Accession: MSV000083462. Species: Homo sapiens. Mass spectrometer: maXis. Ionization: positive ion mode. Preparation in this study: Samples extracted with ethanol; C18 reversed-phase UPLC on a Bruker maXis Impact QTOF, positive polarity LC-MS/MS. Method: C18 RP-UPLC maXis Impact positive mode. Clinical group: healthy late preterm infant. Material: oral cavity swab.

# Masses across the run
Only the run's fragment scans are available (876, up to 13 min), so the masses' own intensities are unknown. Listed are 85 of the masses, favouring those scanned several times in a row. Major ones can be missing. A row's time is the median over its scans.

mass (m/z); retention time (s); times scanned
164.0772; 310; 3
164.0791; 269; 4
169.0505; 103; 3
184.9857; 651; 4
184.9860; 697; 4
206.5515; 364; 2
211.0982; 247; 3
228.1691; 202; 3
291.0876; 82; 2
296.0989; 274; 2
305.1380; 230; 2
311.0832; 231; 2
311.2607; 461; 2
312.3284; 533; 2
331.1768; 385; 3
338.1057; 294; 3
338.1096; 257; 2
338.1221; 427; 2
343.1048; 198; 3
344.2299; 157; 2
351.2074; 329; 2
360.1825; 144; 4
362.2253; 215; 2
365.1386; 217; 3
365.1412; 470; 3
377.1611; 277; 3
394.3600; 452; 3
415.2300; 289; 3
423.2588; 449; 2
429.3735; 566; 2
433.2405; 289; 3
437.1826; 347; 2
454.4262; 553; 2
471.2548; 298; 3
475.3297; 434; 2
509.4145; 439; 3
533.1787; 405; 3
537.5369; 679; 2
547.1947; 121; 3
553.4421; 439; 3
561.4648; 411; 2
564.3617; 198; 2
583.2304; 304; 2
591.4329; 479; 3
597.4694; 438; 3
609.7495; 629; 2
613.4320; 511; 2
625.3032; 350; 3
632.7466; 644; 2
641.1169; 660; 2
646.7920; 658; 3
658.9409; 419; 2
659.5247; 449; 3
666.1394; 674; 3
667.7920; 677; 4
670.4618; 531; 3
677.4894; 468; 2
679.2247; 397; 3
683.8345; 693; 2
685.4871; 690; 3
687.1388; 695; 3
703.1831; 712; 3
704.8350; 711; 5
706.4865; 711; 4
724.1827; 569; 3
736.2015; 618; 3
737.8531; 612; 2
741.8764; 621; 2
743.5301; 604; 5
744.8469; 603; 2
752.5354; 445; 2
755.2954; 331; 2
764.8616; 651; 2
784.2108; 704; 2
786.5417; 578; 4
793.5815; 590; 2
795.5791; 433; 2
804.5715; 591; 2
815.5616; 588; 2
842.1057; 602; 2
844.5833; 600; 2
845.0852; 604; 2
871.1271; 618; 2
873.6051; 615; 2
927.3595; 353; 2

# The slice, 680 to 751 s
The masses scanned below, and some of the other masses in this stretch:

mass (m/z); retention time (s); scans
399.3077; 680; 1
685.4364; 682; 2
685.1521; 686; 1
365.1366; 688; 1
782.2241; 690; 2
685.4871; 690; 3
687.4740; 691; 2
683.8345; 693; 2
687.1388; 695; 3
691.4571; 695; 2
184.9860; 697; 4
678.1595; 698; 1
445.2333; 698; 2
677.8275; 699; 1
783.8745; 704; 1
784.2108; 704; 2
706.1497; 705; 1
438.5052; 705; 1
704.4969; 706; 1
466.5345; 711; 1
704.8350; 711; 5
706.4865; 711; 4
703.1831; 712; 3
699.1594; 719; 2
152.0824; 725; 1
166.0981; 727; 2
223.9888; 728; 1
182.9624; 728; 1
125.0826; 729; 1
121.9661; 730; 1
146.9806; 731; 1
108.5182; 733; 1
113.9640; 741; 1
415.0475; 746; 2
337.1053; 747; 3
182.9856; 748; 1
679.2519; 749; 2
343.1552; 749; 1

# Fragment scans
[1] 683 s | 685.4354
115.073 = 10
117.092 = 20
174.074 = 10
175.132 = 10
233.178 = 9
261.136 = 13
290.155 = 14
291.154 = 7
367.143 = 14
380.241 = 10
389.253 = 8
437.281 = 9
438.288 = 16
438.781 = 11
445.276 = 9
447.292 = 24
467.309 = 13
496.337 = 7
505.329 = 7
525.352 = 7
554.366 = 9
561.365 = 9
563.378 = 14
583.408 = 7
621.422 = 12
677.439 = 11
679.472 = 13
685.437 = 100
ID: Best ion formula, uncertain: C42H63NaO4P+. Another ion of the same compound would help confirm this.

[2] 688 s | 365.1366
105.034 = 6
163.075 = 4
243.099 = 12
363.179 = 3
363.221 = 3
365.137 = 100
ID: Best ion formula, uncertain: C20H22NaO5+.
Peaks: 365.137: precursor | 105.034: C7H5O+

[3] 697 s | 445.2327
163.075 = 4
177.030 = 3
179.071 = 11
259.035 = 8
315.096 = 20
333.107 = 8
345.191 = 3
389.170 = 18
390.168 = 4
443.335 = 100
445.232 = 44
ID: Best ion formula, uncertain: C20H39NaO7P+.

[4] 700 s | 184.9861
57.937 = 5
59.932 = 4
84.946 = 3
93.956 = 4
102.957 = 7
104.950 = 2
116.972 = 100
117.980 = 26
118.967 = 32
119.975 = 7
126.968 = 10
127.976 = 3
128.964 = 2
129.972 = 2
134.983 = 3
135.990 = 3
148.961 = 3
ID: Likely inorganic or metal-containing ion.

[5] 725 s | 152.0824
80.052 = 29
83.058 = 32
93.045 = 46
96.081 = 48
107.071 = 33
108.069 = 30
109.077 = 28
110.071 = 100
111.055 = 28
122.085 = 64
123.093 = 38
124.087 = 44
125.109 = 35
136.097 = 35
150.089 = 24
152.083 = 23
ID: C7H10N3O+; most likely C7H9N3O as [M+H]+. No structure assigned.
Possible structures for C7H11N3O2 [M+H-H2O]+ (probability): 1-Methyl-L-histidine, Cn1cnc(CC(N)C(=O)O)c1: 17% | something else: 83%
Peaks: 152.083: precursor | 124.087: C6H10N3+ | 111.055: C5H7N2O+ | 110.071: C5H8N3+ | 109.077: C6H9N2+ | 96.081: C6H10N+ | 93.045: C5H5N2+

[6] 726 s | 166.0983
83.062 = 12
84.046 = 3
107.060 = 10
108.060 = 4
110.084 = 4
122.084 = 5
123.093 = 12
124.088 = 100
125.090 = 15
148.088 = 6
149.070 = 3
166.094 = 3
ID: C8H12N3O+; most likely C8H11N3O as [M+H]+. No structure assigned. Class: Organonitrogen compounds.
Possible structures for C8H11N3O [M+H]+ (probability): N-(4,6-dimethylpyrimidin-2-yl)acetamide, CC(=O)Nc1nc(C)cc(C)n1: 5% | N-(2,5-dimethylpyrimidin-4-yl)acetamide, CC(=O)Nc1nc(C)ncc1C (in silico): 5% | something else: 90%
Peaks: 148.088: C8H10N3+ | 124.088: C6H10N3+ | 123.093: C7H11N2+ | 107.060: C6H7N2+ | 83.062: C4H7N2+

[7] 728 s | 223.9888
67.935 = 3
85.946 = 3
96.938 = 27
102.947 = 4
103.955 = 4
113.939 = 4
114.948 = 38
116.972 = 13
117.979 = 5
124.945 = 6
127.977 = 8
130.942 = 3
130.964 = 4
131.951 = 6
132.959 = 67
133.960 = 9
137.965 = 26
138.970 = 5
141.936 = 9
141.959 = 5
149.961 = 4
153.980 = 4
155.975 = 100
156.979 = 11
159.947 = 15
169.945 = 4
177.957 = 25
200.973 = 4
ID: Likely inorganic or metal-containing ion.

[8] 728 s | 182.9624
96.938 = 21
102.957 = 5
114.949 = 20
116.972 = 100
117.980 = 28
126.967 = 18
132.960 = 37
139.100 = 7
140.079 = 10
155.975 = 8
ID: Likely inorganic or metal-containing ion.

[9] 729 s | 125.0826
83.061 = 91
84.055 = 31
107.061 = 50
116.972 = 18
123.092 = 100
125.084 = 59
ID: Best ion formula, uncertain: C5H9N4+.

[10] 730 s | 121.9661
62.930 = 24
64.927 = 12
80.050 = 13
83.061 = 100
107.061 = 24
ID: Likely inorganic or metal-containing ion. This scan alone may not settle the call.

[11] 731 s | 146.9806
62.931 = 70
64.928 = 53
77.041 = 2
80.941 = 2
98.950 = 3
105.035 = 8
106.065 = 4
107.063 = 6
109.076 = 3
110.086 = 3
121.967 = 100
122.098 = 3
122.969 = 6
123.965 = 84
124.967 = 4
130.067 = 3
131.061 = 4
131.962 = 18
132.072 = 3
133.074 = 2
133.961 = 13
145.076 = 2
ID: Likely inorganic or metal-containing ion.

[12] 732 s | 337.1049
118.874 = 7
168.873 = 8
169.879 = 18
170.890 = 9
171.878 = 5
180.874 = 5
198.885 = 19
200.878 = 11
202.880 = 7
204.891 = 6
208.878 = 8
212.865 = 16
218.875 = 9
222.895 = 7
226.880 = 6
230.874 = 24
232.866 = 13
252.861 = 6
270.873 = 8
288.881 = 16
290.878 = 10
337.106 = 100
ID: Best ion formula, uncertain: C18H18NaO5+. This scan alone may not settle the call. Some main peaks are unassigned, so the spectrum may be mixed.

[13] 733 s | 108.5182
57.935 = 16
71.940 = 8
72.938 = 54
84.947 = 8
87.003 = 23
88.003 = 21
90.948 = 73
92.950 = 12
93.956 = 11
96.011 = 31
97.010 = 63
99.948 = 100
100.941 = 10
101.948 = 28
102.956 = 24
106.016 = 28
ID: Likely inorganic or metal-containing ion. This scan alone may not settle the call.

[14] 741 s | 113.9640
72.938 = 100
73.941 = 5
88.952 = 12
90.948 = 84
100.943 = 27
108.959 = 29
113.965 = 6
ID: Likely inorganic or metal-containing ion.

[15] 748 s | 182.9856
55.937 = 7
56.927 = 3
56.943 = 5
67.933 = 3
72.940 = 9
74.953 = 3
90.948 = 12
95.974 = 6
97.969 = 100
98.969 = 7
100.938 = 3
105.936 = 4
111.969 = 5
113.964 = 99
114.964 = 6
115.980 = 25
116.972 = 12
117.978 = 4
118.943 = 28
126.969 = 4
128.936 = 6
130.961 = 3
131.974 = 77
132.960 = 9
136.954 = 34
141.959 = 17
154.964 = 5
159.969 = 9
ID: Likely inorganic or metal-containing ion.

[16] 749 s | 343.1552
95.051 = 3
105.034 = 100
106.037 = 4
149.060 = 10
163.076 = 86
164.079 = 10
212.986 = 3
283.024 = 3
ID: Tentatively Di(propylene glycol) dibenzoate, CC(COCC(C)OC(=O)c1ccccc1)OC(=O)c1ccccc1 (C20H22O5, [M+H]+). Class: Benzene and substituted derivatives.
Possible structures for C20H22O5 [M+H]+ (probability): Di(propylene glycol) dibenzoate, CC(COCC(C)OC(=O)c1ccccc1)OC(=O)c1ccccc1: 60% | 2-(2-benzoyloxypropoxy)propyl benzoate, CC(COC(=O)c1ccccc1)OCC(C)OC(=O)c1ccccc1: 11% | 3-(3-benzoyloxypropoxy)propyl benzoate, O=C(OCCCOCCCOC(=O)c1ccccc1)c1ccccc1: 10% | 2-(1-benzoyloxypropan-2-yloxy)propyl benzoate, CC(COC(=O)c1ccccc1)OC(C)COC(=O)c1ccccc1: 9% | something else: 10%
Peaks: 163.076: C10H11O2+ | 149.060: C9H9O2+ | 105.034: C7H5O+

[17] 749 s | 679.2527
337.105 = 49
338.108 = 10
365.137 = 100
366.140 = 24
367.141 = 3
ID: Tentative formulas, best first: C40H39O10+, score 0.16.

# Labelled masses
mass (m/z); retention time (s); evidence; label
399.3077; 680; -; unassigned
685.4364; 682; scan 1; tentatively C42H63NaO4P+
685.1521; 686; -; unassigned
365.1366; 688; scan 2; tentatively C20H22NaO5+
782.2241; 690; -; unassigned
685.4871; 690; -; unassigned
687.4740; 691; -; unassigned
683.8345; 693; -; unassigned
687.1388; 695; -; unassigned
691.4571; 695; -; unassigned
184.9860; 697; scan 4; probably an inorganic or metal-containing ion
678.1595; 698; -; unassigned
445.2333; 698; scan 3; tentatively C20H39NaO7P+
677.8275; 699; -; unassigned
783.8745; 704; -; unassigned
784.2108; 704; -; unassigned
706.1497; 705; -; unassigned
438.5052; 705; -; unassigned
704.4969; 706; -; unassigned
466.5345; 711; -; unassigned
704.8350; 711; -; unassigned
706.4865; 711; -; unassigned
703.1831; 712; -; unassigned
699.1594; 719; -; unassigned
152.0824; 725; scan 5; probably C7H9N3O [M+H]+
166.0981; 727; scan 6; probably C8H11N3O [M+H]+
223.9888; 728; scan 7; probably an inorganic or metal-containing ion
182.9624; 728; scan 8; probably an inorganic or metal-containing ion
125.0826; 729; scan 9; tentatively C5H9N4+
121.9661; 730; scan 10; probably an inorganic or metal-containing ion
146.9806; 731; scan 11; probably an inorganic or metal-containing ion
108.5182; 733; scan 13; probably an inorganic or metal-containing ion
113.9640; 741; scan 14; probably an inorganic or metal-containing ion
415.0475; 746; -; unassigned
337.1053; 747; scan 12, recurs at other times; tentatively C18H18NaO5+ (the spectrum may be mixed) (perhaps background, or a peak's tail)
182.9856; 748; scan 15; probably an inorganic or metal-containing ion
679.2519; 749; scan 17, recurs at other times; unassigned (perhaps background, or a peak's tail)
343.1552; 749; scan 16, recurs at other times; tentatively Di(propylene glycol) dibenzoate, C20H22O5 [M+H]+, usually a lab contaminant (perhaps background, or a peak's tail)